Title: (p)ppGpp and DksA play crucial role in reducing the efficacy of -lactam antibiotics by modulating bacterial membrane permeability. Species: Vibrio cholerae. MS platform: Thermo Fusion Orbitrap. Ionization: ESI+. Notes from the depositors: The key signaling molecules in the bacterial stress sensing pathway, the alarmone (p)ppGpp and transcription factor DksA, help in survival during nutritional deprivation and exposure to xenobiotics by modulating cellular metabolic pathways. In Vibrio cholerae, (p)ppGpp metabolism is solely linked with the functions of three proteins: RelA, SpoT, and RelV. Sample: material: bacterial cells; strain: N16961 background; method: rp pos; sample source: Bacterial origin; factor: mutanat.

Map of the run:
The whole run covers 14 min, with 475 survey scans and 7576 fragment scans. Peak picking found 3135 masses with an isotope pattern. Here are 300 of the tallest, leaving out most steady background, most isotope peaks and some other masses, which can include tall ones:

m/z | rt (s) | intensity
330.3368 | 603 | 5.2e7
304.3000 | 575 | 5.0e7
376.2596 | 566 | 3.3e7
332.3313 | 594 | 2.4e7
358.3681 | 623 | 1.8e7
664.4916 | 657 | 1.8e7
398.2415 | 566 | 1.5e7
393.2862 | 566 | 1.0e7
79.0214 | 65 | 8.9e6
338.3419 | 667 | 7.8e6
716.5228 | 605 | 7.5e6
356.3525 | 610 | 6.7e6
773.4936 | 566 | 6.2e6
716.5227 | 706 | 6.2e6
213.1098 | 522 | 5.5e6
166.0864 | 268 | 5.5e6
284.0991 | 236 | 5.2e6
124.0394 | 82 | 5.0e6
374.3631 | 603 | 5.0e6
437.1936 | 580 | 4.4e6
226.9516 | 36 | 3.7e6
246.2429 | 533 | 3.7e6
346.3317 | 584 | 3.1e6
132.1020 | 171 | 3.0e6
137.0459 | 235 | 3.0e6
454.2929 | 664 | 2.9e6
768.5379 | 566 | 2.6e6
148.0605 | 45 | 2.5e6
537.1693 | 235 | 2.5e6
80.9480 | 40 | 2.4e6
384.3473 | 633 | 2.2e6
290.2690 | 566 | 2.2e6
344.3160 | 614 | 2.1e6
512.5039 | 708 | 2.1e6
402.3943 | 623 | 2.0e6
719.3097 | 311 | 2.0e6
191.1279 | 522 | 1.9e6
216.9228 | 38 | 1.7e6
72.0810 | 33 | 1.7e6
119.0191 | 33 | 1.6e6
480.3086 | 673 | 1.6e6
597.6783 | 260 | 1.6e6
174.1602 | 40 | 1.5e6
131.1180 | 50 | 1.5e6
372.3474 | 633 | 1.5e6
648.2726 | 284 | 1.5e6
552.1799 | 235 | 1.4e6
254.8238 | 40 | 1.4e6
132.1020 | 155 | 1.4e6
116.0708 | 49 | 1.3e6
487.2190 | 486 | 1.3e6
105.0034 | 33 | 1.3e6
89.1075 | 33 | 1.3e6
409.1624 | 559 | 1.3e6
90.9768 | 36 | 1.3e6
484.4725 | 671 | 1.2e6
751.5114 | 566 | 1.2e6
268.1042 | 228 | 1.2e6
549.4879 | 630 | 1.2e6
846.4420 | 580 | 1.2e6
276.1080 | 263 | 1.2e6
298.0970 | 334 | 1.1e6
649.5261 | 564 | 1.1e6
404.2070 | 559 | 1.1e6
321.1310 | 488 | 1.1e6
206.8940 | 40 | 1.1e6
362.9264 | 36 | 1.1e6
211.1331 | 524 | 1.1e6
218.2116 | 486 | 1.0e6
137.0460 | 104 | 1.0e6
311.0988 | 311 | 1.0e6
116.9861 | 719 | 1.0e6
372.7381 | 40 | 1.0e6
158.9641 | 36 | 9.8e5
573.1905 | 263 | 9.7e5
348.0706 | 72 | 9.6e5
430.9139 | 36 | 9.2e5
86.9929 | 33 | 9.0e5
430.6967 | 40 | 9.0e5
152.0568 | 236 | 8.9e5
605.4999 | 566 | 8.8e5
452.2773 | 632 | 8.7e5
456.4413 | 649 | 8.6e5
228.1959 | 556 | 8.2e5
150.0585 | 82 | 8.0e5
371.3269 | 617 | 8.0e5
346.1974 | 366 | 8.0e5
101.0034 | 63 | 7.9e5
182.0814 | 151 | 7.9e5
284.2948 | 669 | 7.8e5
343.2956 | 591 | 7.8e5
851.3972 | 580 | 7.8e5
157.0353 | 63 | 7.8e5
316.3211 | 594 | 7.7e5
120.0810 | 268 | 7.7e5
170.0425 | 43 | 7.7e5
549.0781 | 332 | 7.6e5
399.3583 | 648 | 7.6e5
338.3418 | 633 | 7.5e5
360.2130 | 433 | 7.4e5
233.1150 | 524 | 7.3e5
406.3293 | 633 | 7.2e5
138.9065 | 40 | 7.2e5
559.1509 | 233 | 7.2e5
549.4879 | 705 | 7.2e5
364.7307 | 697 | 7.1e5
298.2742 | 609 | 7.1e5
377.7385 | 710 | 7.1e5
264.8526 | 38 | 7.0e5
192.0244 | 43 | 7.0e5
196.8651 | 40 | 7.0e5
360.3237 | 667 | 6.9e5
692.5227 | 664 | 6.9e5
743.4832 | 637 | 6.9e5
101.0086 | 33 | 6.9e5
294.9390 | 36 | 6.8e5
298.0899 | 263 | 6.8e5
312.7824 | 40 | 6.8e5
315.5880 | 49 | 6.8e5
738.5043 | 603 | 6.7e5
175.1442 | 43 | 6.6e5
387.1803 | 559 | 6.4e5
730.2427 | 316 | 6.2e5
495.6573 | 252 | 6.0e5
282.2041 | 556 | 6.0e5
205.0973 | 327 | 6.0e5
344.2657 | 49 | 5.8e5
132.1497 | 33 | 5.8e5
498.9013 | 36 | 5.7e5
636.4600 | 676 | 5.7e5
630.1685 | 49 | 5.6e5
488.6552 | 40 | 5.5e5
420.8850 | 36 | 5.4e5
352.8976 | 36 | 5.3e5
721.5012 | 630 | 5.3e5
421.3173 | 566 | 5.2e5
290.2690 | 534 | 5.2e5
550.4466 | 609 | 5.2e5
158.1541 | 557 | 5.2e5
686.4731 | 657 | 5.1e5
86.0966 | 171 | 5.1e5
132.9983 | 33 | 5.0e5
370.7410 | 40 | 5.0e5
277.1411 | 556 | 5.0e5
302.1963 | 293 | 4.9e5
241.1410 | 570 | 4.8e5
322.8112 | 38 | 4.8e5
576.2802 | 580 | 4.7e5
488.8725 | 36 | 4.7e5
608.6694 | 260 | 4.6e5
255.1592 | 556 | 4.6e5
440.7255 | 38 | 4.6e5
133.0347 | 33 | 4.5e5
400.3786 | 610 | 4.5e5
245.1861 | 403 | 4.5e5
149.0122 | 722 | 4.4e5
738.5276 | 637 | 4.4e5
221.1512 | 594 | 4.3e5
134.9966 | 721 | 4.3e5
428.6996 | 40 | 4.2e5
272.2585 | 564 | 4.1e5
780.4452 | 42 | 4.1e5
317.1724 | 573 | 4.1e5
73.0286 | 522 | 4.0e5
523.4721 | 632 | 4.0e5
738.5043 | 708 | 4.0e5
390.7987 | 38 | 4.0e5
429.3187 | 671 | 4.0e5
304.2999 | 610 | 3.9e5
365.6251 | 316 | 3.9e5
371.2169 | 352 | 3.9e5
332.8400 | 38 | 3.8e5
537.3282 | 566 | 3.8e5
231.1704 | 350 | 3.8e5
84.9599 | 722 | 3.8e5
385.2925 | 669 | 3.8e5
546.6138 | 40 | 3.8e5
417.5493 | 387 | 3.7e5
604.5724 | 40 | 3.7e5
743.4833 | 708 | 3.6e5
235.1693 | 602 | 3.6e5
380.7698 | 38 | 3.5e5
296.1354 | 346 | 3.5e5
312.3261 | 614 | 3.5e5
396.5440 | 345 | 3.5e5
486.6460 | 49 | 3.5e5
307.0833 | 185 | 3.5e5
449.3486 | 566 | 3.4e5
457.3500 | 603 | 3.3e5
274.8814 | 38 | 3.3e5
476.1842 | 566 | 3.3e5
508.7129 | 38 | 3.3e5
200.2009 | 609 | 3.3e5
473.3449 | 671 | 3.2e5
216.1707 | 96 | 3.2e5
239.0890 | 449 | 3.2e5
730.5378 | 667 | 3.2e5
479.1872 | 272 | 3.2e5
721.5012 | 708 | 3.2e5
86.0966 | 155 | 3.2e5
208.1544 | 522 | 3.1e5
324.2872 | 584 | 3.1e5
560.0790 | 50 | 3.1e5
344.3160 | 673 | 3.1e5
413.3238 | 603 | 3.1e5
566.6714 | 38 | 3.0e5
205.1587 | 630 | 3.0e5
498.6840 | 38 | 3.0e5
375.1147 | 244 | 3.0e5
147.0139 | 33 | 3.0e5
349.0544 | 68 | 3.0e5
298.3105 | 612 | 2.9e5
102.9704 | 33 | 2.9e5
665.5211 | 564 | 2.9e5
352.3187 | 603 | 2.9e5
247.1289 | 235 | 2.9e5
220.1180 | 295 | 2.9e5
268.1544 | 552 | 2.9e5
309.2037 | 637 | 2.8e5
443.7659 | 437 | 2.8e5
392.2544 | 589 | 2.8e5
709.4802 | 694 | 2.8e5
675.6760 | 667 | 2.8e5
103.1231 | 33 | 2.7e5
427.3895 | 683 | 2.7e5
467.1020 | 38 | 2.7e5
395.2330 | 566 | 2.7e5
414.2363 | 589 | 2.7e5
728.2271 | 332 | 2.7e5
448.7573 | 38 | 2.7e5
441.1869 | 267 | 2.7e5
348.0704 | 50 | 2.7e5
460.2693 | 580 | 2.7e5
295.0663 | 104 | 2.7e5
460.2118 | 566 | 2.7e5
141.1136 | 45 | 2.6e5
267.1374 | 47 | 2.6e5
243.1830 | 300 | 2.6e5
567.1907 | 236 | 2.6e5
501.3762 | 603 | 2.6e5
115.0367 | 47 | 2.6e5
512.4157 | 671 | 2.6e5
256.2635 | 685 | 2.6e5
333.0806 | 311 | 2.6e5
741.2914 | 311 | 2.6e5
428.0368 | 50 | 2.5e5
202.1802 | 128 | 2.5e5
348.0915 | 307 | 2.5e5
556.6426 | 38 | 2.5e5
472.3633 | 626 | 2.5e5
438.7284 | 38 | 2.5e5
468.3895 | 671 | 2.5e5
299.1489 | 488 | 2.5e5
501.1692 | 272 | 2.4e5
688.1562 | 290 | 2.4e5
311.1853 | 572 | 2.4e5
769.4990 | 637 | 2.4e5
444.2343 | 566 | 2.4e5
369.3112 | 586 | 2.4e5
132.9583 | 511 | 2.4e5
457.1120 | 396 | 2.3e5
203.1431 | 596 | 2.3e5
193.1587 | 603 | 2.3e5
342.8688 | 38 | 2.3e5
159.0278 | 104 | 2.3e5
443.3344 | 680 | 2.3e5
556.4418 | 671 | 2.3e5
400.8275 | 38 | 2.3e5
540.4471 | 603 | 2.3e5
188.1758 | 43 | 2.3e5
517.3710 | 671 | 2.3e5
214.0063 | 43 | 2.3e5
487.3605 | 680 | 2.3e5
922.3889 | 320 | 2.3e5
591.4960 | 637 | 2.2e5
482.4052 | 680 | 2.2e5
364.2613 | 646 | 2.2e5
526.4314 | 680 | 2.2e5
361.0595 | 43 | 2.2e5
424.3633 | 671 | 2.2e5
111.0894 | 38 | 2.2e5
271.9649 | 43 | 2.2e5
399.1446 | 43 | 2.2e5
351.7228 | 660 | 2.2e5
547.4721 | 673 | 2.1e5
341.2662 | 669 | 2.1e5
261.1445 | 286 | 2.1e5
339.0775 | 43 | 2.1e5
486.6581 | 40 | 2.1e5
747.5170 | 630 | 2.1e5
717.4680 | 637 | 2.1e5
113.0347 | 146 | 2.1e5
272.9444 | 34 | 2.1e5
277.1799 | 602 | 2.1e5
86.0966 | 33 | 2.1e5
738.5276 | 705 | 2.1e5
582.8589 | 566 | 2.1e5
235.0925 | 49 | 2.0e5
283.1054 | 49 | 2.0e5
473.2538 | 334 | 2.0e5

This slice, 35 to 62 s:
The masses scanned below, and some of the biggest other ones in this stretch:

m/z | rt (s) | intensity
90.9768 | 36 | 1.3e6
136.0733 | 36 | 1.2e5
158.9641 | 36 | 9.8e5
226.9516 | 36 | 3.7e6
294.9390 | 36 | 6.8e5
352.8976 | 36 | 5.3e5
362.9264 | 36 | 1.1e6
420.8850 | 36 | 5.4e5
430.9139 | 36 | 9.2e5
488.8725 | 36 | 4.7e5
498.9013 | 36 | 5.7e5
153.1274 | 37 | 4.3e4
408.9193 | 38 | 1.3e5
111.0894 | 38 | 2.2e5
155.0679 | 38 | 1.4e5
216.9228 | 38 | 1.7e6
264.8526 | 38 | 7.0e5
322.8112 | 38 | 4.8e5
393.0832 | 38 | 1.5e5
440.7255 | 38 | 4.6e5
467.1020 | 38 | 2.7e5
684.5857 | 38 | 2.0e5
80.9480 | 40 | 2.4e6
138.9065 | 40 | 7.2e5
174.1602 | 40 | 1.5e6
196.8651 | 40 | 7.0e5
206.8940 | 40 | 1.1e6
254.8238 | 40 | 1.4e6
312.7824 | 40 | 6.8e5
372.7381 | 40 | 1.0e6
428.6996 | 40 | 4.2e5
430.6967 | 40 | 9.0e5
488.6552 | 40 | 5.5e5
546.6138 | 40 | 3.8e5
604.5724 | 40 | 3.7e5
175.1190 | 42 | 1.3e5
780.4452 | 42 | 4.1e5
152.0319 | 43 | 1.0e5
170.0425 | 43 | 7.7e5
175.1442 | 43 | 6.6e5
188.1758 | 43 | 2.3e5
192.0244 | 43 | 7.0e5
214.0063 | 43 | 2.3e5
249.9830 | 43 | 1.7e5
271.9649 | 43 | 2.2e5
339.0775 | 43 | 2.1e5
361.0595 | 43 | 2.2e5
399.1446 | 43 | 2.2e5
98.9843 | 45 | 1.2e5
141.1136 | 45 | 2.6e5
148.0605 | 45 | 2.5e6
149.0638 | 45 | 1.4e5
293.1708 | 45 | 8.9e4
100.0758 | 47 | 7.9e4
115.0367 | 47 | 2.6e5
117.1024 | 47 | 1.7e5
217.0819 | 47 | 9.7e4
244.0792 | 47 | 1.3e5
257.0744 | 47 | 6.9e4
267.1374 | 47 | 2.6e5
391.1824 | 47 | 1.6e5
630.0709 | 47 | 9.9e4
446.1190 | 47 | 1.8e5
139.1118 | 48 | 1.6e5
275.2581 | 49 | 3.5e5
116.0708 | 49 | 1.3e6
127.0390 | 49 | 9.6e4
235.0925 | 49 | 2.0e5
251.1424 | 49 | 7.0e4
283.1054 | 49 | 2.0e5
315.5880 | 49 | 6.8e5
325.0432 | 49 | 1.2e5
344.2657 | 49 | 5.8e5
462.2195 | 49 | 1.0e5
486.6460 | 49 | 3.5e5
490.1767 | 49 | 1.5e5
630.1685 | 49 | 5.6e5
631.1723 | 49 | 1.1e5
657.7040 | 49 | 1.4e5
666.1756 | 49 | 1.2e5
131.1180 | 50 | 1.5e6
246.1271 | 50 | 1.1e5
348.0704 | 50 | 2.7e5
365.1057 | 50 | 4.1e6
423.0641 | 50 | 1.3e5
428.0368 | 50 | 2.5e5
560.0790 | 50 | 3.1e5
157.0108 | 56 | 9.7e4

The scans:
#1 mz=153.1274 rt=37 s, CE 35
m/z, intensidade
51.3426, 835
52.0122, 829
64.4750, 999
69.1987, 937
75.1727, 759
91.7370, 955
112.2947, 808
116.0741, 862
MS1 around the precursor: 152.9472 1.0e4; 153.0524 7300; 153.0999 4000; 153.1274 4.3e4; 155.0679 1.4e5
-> Ion formula C10H17O+; adduct and structure open. A better scan would help confirm this. Some main peaks are unassigned, so the spectrum may be mixed.

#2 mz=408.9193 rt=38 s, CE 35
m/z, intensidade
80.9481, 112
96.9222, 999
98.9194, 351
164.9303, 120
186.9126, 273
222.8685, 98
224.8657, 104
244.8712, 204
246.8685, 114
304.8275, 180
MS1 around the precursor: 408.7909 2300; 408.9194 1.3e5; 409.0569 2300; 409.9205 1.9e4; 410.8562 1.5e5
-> Reads as inorganic or metal-containing ion. Estimated probability 0.80.

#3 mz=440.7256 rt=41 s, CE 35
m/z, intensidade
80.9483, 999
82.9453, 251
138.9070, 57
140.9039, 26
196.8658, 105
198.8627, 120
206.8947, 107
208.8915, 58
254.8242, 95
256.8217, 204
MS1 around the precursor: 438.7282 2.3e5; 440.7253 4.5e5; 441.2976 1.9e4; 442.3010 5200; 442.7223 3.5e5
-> Reads as inorganic or metal-containing ion. Estimated probability 0.80.

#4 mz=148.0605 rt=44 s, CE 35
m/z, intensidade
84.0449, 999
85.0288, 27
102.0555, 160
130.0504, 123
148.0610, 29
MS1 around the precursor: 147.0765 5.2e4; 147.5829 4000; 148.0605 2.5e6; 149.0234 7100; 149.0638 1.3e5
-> [M+H]+ of C5H9NO4: glutamic acid, NC(CCC(=O)O)C(=O)O. Estimated probability 0.94.
Structure candidates for C5H9NO4 [M+H]+, most likely first:
  glutamic acid, NC(CCC(=O)O)C(=O)O: 0.94
  something else: 0.06
Annotated peaks:
  84.0449: C4H6NO+ (CH2O2 + H2O lost)
  102.0555: C4H8NO2+ (CH2O2 lost)
  130.0504: C5H8NO3+ (H2O lost)
  148.0610: C5H10NO4+ precursor

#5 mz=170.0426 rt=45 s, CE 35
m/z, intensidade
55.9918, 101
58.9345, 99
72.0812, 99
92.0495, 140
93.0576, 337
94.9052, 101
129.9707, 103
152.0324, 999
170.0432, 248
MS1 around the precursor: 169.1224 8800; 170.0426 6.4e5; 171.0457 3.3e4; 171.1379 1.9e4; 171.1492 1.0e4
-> Elutes with scan 4, and together they fit one molecule, C5H9NO4, as [M+H]+ there and [M+Na]+ here. [M+Na]+ of C5H9NO4, probably glutamic acid, NC(CCC(=O)O)C(=O)O. Estimated probability 0.84. Likely class: Carboxylic acids and derivatives.
Structure candidates for C5H9NO4 [M+Na]+, most likely first:
  glutamic acid, NC(CCC(=O)O)C(=O)O: 0.84
  something else: 0.16
Annotated peaks:
  152.0324: C5H7NNaO3+ (H2O lost)
  170.0432: C5H9NNaO4+ precursor

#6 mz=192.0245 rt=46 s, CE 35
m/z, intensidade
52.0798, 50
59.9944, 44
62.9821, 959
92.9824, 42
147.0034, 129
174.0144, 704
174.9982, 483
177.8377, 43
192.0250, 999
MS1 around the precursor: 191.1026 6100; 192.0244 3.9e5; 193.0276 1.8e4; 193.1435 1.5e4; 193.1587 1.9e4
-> Elutes with scan 4, and together they fit one molecule, C5H9NO4, as [M+H]+ there and [M+2Na-H]+ here. Without that clue: Mass differences fit NH3 to 174.9982, H2O to 174.0144, CH3NO to 147.0034, C5H7NO3 to 62.9821. Formula: undetermined. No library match.

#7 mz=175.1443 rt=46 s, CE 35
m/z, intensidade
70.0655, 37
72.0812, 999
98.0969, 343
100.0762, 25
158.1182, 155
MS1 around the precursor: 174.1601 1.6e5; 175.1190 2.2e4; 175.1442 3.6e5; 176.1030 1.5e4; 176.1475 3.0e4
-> C8H19N2O2+; most likely C8H18N2O2 as [M+H]+. No structure assigned. Estimated probability 0.90.
Structure candidates for C8H18N2O2 [M+H]+, most likely first:
  CC(CC(=O)O)NCCCCN: 0.15
  methyl 2-(4-aminobutylamino)propanoate, COC(=O)C(C)NCCCCN: 0.03
  something else: 0.82
Annotated peaks:
  72.0812: C4H10N+
  98.0969: C6H12N+ (C2H7NO2 lost)
  158.1182: C8H16NO2+ (NH3 lost)

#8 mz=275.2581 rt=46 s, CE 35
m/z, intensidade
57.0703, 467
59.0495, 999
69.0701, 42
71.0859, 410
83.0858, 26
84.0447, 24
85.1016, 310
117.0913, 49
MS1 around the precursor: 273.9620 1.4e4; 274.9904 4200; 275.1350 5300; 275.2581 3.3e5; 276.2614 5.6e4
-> C16H35O3+; most likely C16H34O3 as [M+H]+. No structure assigned. Estimated probability 0.99.
Structure candidates for C16H34O3 [M+H]+, most likely first:
  1-(1-decoxypropan-2-yloxy)propan-2-ol, CCCCCCCCCCOCC(C)OCC(C)O: 0.11
  CC(C)CCCC(C)CCOCC(C)OCC(C)O (in silico): 0.08
  something else: 0.81
Annotated peaks:
  57.0703: C4H9+
  59.0495: C3H7O+
  69.0701: C5H9+
  71.0859: C5H11+
  85.1016: C6H13+
  117.0913: C6H13O2+

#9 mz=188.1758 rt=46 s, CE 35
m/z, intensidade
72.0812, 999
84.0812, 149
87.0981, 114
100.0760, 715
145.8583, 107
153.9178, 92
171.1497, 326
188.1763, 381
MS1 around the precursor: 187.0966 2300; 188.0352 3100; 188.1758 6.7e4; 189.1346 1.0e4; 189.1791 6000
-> Tentatively N1-Acetylspermidine, CC(=O)NCCCNCCCCN (C9H21N3O, [M+H]+). Estimated probability 0.51.
Structure candidates for C9H21N3O [M+H]+, most likely first:
  N1-Acetylspermidine, CC(=O)NCCCNCCCCN: 0.51
  N8-Acetylspermidine, CC(=O)NCCCCNCCCN: 0.06
  something else: 0.43
Annotated peaks:
  72.0812: C4H10N+
  84.0812: C5H10N+
  100.0760: C5H10NO+ (C4H12N2 lost)
  171.1497: C9H19N2O+ (NH3 lost)
  188.1763: C9H22N3O+ precursor

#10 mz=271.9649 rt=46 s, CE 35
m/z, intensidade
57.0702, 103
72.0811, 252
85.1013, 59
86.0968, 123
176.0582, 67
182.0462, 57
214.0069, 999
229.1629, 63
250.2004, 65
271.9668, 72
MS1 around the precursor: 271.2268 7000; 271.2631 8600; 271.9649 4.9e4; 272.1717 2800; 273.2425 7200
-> By mass alone: 57.0702 C4H9+. Formula: undetermined. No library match.

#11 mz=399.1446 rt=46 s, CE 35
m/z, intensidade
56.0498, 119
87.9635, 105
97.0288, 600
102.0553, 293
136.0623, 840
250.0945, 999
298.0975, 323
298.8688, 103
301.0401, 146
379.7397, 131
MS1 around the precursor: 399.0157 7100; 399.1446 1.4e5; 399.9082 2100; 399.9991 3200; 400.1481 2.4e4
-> [M+H]+, C15H22N6O5S, C[S+](CCC(N)C(=O)[O-])CC1OC(n2cnc3c(N)ncnc32)C(O)C1O, S-adenosyl-L-methionine [level 2].
Annotated peaks:
  97.0288: C5H5O2+
  102.0553: C4H8NO2+
  136.0623: C5H6N5+ protonated adenine
  250.0945: C10H12N5O3+
  298.0975: C11H16N5O3S+

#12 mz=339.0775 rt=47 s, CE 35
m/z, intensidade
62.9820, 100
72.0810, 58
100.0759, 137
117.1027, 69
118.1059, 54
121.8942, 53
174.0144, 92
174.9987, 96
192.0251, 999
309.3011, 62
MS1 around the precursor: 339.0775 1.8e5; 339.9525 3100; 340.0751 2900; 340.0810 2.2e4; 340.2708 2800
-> By mass alone: 117.1027 C5H13N2O+, 100.0759 C5H10NO+, 72.0810 C4H10N+. Formula: undetermined. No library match.

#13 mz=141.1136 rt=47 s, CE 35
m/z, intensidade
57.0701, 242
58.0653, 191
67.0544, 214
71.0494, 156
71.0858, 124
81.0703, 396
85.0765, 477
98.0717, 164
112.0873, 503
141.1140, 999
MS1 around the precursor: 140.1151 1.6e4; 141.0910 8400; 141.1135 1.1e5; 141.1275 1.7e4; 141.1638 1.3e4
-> C6H13N4+; most likely C6H12N4 as [M+H]+. No structure assigned. Estimated probability 0.77.
Structure candidates for C6H12N4 [M+H]+, most likely first:
  Methenamine, C1N2CN3CN1CN(C2)C3: 0.35
  C=NCN(CN=C)CN=C: 0.04
  something else: 0.61
Annotated peaks:
  57.0701: C4H9+ (C2H4N4 lost)
  58.0653: C3H8N+ (C3H5N3 lost)
  85.0765: C4H9N2+ (C2H4N2 lost)
  98.0717: C4H8N3+ (C2H5N lost)
  112.0873: C5H10N3+ (CH3N lost)
  141.1140: C6H13N4+ precursor

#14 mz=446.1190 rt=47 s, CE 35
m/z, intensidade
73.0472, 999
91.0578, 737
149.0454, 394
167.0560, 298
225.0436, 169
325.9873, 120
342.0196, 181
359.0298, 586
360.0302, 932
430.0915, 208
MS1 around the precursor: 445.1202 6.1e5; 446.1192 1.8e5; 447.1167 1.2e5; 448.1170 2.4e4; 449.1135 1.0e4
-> Reads as siloxane background ion. Estimated probability 0.95.

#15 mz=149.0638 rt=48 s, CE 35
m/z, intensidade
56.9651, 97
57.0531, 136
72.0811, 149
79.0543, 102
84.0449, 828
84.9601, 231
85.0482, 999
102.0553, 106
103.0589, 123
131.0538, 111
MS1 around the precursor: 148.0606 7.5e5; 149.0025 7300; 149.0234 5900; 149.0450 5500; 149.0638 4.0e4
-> Ion formula C5H10NO4+; adduct and structure open. The selected precursor is its M+1 isotope peak.

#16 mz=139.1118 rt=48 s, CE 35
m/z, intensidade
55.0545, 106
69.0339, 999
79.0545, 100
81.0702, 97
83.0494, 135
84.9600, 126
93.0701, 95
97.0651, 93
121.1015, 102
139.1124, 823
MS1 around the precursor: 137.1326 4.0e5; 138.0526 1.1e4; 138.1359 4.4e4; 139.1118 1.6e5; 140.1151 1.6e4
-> [M+H]+, C9H14O, CC1=CC(=O)CC(C)(C)C1, Isophorone [level 2].
Annotated peaks:
  55.0545: C4H7+ (C5H8O lost)
  69.0339: C4H5O+ (C5H10 lost)
  79.0545: C6H7+ (C3H8O lost)
  81.0702: C6H9+ (C3H6O lost)
  83.0494: C5H7O+ (C4H8 lost)
  93.0701: C7H9+ (C2H6O lost)
  97.0651: C6H9O+ (C3H6 lost)
  121.1015: C9H13+ (H2O lost)
  139.1124: C9H15O+ precursor

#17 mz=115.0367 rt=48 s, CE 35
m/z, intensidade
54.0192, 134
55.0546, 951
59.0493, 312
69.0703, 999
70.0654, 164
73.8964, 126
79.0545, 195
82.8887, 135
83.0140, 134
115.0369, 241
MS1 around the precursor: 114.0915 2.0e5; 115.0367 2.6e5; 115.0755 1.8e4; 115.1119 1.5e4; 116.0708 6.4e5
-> By mass alone: 59.0493 C3H7O+. Formula: undetermined. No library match.

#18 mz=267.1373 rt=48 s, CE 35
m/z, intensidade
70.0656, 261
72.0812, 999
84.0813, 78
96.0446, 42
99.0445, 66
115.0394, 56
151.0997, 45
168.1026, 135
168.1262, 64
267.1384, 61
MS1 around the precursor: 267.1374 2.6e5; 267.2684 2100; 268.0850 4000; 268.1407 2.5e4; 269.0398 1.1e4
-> Formula only (level 4): C10H22N2O4S, [M+H]+.
Annotated peaks:
  70.0656: C4H8N+
  72.0812: C4H10N+
  84.0813: C5H10N+
  96.0446: C5H6NO+
  99.0445: C5H7O2+
  115.0394: C5H7O3+
  168.1026: C9H14NO2+
  267.1384: C10H23N2O4S+ precursor

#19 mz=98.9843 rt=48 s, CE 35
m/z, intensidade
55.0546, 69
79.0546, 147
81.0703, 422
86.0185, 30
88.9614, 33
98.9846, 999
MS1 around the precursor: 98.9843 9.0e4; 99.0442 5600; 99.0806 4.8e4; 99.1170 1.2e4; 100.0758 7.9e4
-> Formula: undetermined. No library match.

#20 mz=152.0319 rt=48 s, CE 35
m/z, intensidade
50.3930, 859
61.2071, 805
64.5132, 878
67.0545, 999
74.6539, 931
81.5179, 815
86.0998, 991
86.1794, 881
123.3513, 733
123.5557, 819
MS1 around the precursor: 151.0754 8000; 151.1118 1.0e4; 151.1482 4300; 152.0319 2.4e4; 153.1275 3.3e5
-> Best ion formula, uncertain: C5H7NNaO3+. Another ion of the same compound would help confirm this. Some main peaks are unassigned, so the spectrum may be mixed.

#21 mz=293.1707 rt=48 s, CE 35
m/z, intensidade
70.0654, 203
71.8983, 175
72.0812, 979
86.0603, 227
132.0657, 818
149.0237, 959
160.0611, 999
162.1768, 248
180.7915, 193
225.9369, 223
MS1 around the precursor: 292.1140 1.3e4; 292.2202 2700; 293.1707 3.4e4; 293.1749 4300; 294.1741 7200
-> Tentatively CN(C)CCOCCOCCN(CC(=O)O)CC(=O)O (C12H24N2O6, [M+H]+). Estimated probability 0.60.
Structure candidates for C12H24N2O6 [M+H]+, most likely first:
  CN(C)CCOCCOCCN(CC(=O)O)CC(=O)O: 0.60
  something else: 0.40
Annotated peaks:
  70.0654: C4H8N+
  72.0812: C4H10N+
  86.0603: C4H8NO+
  132.0657: C5H10NO3+
  149.0237: C8H5O3+
  160.0611: C6H10NO4+

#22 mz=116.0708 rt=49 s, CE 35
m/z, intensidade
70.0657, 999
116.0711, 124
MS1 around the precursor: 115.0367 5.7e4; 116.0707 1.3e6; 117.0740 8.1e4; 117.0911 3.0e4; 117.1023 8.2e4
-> [M+H]+ of C5H9NO2, probably Proline, O=C(O)C1CCCN1. A better scan would help confirm this. Estimated probability 0.85.
Structure candidates for C5H9NO2 [M+H]+, most likely first:
  Proline, O=C(O)C1CCCN1: 0.85
  something else: 0.15
Annotated peaks:
  70.0657: C4H8N+ pyrrolinium (proline/pyrrolidine immonium)
  116.0711: C5H10NO2+ precursor

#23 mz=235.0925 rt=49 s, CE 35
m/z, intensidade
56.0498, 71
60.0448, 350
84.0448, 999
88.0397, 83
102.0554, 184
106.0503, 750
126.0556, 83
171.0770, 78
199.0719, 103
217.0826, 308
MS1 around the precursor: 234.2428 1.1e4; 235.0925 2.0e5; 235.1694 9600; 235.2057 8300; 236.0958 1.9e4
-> [M+H]+ of C8H14N2O6; a weak lead is H-glu-ser-oh, NC(CCC(=O)O)C(=O)NC(CO)C(=O)O or something close to it. Estimated probability 0.70. Likely class: Carboxylic acids and derivatives.
Annotated peaks:
  56.0498: C3H6N+
  60.0448: C2H6NO+
  84.0448: C4H6NO+
  88.0397: C3H6NO2+
  102.0554: C4H8NO2+
  106.0503: C3H8NO3+
  126.0556: C6H8NO2+
  171.0770: C7H11N2O3+ (CH2O2 + H2O lost)
  199.0719: C8H11N2O4+ (2 H2O lost)
  217.0826: C8H13N2O5+ (H2O lost)

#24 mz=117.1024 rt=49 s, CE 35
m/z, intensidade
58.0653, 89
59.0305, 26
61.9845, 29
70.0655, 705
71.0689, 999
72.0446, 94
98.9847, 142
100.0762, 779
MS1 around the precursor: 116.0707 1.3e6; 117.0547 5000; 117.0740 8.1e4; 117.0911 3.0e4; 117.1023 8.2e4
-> Ion formula C5H13N2O+; adduct and structure open. Estimated probability 1.00. The spectrum may be mixed.
Annotated peaks:
  58.0653: C3H8N+ (C2H5NO lost)
  70.0655: C4H8N+ (CH5NO lost)
  72.0446: C3H6NO+ (C2H7N lost)
  100.0762: C5H10NO+ (NH3 lost)

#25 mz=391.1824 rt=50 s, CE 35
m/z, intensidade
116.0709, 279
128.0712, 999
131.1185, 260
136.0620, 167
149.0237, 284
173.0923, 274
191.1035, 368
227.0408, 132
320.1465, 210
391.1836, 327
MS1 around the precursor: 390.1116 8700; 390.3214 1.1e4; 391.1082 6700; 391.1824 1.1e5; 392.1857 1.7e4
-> C15H27N4O8+; most likely C15H26N4O8 as [M+H]+. No structure assigned. Estimated probability 0.96. Likely class: Carboxylic acids and derivatives.
Structure candidates for C15H26N4O8 [M+H]+, most likely first:
  alanyl-gamma-glutamyl-meso-diaminopimelic acid, CC(N)C(=O)NC(CCC(=O)NC(CCCC(N)C(=O)O)C(=O)O)C(=O)O: 0.48
  CC(NC(=O)C(CCCC(N)C(=O)O)NC(=O)CCC(N)C(=O)O)C(=O)O: 0.07
  something else: 0.45
Annotated peaks:
  116.0709: C5H10NO2+
  128.0712: C6H10NO2+
  131.1185: C6H15N2O+
  136.0620: C4H10NO4+
  149.0237: C8H5O3+
  173.0923: C7H13N2O3+
  191.1035: C7H15N2O4+
  320.1465: C12H22N3O7+ (C3H5NO lost)
  391.1836: C15H27N4O8+ precursor

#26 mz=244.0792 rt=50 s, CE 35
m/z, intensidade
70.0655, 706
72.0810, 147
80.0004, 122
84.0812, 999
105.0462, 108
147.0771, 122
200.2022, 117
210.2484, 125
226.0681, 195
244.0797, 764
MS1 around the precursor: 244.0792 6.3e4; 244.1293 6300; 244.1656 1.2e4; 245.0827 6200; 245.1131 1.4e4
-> Best ion formula, uncertain: C8H15NNaO6+. Estimated probability 0.83.
Annotated peaks:
  70.0655: C4H8N+
  72.0810: C4H10N+
  84.0812: C5H10N+
  244.0797: C8H15NNaO6+ precursor

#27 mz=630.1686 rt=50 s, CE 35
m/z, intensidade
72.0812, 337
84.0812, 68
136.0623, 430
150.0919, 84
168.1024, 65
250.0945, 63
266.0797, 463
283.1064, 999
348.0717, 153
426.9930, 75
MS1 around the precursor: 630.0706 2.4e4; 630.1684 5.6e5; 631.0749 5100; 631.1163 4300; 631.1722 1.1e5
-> C19H34N7O13P2+; most likely C19H33N7O13P2 as [M+H]+. No structure assigned. Estimated probability 0.92.
Structure candidates for C19H33N7O13P2 [M+H]+, most likely first:
  NCCCCNC1OC(COP(=O)(O)OP(=O)(O)OCC2OC(n3cnc4c(N)ncnc43)C(O)C2O)C(O)C1O (in silico): 0.14
  NCCCCNCC(=O)C(O)C(O)COP(=O)(O)OP(=O)(O)OCC1OC(n2cnc3c(N)ncnc32)C(O)C1O (in silico): 0.03
  something else: 0.83
Annotated peaks:
  72.0812: C4H10N+
  84.0812: C5H10N+
  136.0623: C5H6N5+

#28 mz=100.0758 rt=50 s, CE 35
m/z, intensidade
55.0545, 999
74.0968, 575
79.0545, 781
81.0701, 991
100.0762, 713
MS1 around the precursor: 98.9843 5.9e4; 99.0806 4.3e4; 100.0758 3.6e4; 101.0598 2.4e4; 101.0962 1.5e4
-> Ion formula C5H10NO+; adduct and structure open. May be an in-source fragment. Some main peaks are unassigned, so the spectrum may be mixed.

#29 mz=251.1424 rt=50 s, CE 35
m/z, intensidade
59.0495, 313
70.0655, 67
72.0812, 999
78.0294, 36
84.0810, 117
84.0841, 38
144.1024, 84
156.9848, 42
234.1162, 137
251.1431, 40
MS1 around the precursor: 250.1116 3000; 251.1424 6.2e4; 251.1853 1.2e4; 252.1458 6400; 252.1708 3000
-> Best ion formula, uncertain: C10H23N2O3S+. Estimated probability 0.74.
Annotated peaks:
  59.0495: C3H7O+
  70.0655: C4H8N+
  72.0812: C4H10N+
  84.0810: C5H10N+
  144.1024: C7H14NO2+
  234.1162: C10H20NO3S+ (NH3 lost)
  251.1431: C10H23N2O3S+ precursor

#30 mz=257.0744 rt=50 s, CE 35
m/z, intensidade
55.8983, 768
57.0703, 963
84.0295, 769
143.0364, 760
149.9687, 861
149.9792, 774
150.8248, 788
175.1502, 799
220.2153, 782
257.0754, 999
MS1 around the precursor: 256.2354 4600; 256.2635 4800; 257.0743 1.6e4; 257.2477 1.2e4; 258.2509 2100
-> Comes out with scan 23, and together they fit one molecule, C8H14N2O6, as [M+H]+ there and [M+Na]+ here. The ion is then C8H14N2NaO6+.

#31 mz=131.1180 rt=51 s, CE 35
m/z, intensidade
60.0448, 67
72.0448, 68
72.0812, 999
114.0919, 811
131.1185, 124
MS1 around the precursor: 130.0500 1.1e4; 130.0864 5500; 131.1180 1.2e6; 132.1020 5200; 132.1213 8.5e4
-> Ion formula C6H15N2O+; adduct and structure open. Estimated probability 1.00.
Annotated peaks:
  60.0448: C2H6NO+ (C4H9N lost)
  72.0448: C3H6NO+ (C3H9N lost)
  72.0812: C4H10N+ (C2H5NO lost)
  114.0919: C6H12NO+ (NH3 lost)
  131.1185: C6H15N2O+ precursor

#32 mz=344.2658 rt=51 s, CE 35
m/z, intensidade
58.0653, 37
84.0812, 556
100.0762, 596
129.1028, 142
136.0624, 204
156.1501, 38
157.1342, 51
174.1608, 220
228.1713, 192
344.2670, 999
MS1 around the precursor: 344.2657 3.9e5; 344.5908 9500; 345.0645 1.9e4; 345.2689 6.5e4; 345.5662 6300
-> Formula only (level 4): C16H33N5O3, [M+H]+.
Annotated peaks:
  58.0653: C3H8N+
  84.0812: C5H10N+
  100.0762: C5H10NO+
  129.1028: C6H13N2O+
  136.0624: C5H6N5+
  156.1501: C8H18N3+
  157.1342: C8H17N2O+
  174.1608: C8H20N3O+
  228.1713: C11H22N3O2+
  344.2670: C16H34N5O3+ precursor

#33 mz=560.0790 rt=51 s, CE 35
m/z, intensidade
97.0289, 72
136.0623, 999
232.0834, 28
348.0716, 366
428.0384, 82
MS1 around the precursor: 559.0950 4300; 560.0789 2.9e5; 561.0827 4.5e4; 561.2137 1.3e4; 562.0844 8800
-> Adenosine 5'-diphosphoribose, Nc1ncnc2c1ncn2C1OC(COP(=O)(O)OP(=O)(O)OCC(O)C(O)C(O)C=O)C(O)C1O or a close isomer (C15H23N5O14P2, [M+H]+). Estimated probability 1.00. Likely class: Purine nucleotides.
Structure candidates for C15H23N5O14P2 [M+H]+, most likely first:
  Adenosine 5'-diphosphoribose, Nc1ncnc2c1ncn2C1OC(COP(=O)(O)OP(=O)(O)OCC2OC(O)C(O)C2O)C(O)C1O: 0.13
  something else: 0.87
Annotated peaks:
  97.0289: C5H5O2+
  136.0623: C5H6N5+
  428.0384: C10H16N5O10P2+

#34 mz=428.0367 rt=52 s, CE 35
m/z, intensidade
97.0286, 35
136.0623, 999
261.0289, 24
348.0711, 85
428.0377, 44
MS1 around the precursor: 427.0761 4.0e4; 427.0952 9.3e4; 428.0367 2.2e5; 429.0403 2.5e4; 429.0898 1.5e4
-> Tentatively Adenosine 5'-diphosphate, Nc1ncnc2c1ncn2C1OC(COP(=O)(O)OP(=O)(O)O)C(O)C1O (C10H15N5O10P2, [M+H]+). Estimated probability 0.69.
Structure candidates for C10H15N5O10P2 [M+H]+, most likely first:
  Adenosine 5'-diphosphate, Nc1ncnc2c1ncn2C1OC(COP(=O)(O)OP(=O)(O)O)C(O)C1O: 0.69
  Adenosine 3',5'-diphosphate, Nc1ncnc2c1ncn2C1OC(COP(=O)(O)O)C(OP(=O)(O)O)C1O: 0.05
  something else: 0.26
Annotated peaks:
  136.0623: C5H6N5+
  348.0711: C10H15N5O7P+ (HPO3 lost)
  428.0377: C10H16N5O10P2+ precursor

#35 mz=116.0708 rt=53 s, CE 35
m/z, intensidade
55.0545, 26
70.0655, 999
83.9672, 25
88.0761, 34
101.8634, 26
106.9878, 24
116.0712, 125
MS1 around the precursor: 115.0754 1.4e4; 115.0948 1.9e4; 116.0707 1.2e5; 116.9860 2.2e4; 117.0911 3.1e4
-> C5H10NO2+; most likely C5H9NO2 as [M+H]+. No structure assigned. Estimated probability 0.89.
Structure candidates for C5H9NO2 [M+H]+, most likely first:
  Proline, O=C(O)C1CCCN1: 0.24
  Allylglycine, C=CCC(N)C(=O)O: 0.03
  something else: 0.73
Annotated peaks:
  70.0655: C4H8N+ (CH2O2 lost)
  116.0712: C5H10NO2+ precursor

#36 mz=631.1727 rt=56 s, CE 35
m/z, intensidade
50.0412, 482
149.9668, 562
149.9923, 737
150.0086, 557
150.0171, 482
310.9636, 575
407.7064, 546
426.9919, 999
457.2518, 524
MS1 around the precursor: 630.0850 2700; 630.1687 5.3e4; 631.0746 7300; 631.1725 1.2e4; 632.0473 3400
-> C19H34N7O13P2+; most likely C19H33N7O13P2 as [M+H]+. No structure assigned. The selected precursor is its M+1 isotope peak. Estimated probability 0.76.

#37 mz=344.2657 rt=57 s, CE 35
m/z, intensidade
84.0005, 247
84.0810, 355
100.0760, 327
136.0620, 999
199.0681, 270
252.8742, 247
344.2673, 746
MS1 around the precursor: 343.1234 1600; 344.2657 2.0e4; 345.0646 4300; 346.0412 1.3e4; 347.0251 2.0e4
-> By mass alone: 136.0620 C5H6N5+, 100.0760 C5H10NO+, 84.0810 C5H10N+. Commonly read as 136.0620 (protonated adenine), 84.0810 (lysine or pipecolate immonium), though other structures fit. Ranked ion formulas (unconfirmed): C16H34N5O3+ 0.19. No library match.

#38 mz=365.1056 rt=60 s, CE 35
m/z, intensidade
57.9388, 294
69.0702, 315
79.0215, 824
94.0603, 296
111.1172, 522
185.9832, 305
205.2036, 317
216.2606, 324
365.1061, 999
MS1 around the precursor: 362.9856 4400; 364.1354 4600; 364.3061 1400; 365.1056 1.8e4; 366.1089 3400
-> Best ion formula, uncertain: C12H22NaO11+. A better scan would help confirm this.

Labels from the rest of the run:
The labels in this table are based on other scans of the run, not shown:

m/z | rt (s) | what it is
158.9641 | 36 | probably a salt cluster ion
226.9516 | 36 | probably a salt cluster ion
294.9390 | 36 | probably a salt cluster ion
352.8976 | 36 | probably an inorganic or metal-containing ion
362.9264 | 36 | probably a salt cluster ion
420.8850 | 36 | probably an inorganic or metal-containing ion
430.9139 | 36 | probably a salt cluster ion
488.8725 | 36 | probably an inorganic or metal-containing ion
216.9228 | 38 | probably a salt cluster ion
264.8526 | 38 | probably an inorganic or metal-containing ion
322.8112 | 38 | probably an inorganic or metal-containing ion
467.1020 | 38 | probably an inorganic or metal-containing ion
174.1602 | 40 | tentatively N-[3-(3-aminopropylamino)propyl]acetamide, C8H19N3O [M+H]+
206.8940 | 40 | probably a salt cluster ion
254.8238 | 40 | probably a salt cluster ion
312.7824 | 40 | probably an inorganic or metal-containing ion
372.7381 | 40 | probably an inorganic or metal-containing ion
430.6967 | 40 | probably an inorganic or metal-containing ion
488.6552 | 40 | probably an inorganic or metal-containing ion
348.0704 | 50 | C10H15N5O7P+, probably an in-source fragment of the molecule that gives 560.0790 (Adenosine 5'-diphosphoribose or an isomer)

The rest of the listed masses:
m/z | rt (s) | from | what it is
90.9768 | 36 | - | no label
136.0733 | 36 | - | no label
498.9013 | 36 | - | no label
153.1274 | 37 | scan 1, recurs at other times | probably C10H17O+ (the spectrum may be mixed) (perhaps background, or a peak's tail)
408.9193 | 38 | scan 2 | probably an inorganic or metal-containing ion
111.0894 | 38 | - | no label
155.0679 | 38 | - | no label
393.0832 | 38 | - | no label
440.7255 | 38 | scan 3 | probably an inorganic or metal-containing ion
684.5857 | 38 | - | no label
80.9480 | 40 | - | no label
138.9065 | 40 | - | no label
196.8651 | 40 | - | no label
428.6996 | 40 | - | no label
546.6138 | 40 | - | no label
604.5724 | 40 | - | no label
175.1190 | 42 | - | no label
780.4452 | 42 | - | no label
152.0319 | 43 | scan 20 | tentatively C5H7NNaO3+ (the spectrum may be mixed)
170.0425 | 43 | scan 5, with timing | probably [M+Na]+ of the molecule that gives 148.0605 (glutamic acid)
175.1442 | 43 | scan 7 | probably C8H18N2O2 [M+H]+
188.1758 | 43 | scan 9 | tentatively N1-Acetylspermidine, C9H21N3O [M+H]+
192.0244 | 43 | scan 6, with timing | probably [M+2Na-H]+ of the molecule that gives 148.0605 (glutamic acid)
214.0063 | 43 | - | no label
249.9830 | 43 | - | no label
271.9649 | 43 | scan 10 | no label
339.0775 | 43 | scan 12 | no label
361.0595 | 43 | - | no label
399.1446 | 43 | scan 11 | putatively S-adenosyl-L-methionine, C15H22N6O5S [M+H]+
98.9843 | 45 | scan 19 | no label
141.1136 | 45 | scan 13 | probably C6H12N4 [M+H]+
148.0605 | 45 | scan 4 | glutamic acid, C5H9NO4 [M+H]+
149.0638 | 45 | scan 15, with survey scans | probably an isotope peak of 148.0605
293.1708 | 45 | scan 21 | tentatively CN(C)CCOCCOCCN(CC(=O)O)CC(=O)O, C12H24N2O6 [M+H]+
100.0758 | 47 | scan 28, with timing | C5H10NO+, probably an in-source fragment of the molecule that gives 344.2657 (C16H33N5O3)
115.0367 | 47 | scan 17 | no label
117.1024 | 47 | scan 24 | C5H13N2O+ (the spectrum may be mixed)
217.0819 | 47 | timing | probably [M+H-H2O]+ of the molecule that gives 235.0925 (tentatively H-glu-ser-oh or an isomer)
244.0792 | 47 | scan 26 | tentatively C8H15NNaO6+
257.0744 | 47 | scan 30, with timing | probably [M+Na]+ of the molecule that gives 235.0925 (tentatively H-glu-ser-oh or an isomer)
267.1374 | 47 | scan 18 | probably C10H22N2O4S [M+H]+
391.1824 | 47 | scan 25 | probably C15H26N4O8 [M+H]+
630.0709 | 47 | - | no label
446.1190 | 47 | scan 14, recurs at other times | probably a siloxane background ion (perhaps background, or a peak's tail)
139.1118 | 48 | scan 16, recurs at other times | putatively Isophorone, C9H14O [M+H]+ (perhaps background, or a peak's tail)
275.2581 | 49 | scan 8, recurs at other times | probably C16H34O3 [M+H]+ (perhaps background, or a peak's tail)
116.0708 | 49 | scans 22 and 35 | likely Proline, C5H9NO2 [M+H]+
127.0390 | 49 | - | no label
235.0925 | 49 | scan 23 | tentatively H-glu-ser-oh or an isomer, C8H14N2O6 [M+H]+
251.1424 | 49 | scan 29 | tentatively C10H23N2O3S+
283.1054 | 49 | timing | probably an in-source fragment of the molecule that gives 630.1685 (C19H33N7O13P2)
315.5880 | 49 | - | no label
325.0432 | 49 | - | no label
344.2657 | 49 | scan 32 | probably C16H33N5O3 [M+H]+
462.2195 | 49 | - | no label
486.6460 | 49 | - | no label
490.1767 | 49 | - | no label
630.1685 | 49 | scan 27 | probably C19H33N7O13P2 [M+H]+
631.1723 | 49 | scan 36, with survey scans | probably an isotope peak of 630.1685
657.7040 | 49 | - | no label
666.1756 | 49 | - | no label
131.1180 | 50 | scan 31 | C6H15N2O+
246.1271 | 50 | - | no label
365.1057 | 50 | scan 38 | tentatively C12H22NaO11+
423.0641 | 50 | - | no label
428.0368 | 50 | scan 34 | tentatively Adenosine 5'-diphosphate, C10H15N5O10P2 [M+H]+
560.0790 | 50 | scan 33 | Adenosine 5'-diphosphoribose or an isomer, C15H23N5O14P2 [M+H]+
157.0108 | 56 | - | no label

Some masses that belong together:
- At 45 s, 3 masses probably come from one molecule, glutamic acid (C5H9NO4): 148.0605 [M+H]+, 170.0425 [M+Na]+ and 192.0244 [M+2Na-H]+.
- At 49 s, 3 masses probably come from one molecule, tentatively H-glu-ser-oh or an isomer (C8H14N2O6): 235.0925 [M+H]+, 257.0744 [M+Na]+ and 217.0819 [M+H-H2O]+.
- At 49 s, 2 masses probably come from one molecule, C16H33N5O3: 344.2657 [M+H]+ and 100.0758 fragment.
- At 49 s, 2 masses probably come from one molecule, C19H33N7O13P2: 630.1685 [M+H]+ and 283.1054 fragment.
- At 50 s, 2 masses probably come from one molecule, Adenosine 5'-diphosphoribose or an isomer (C15H23N5O14P2): 560.0790 [M+H]+ and 348.0704 fragment.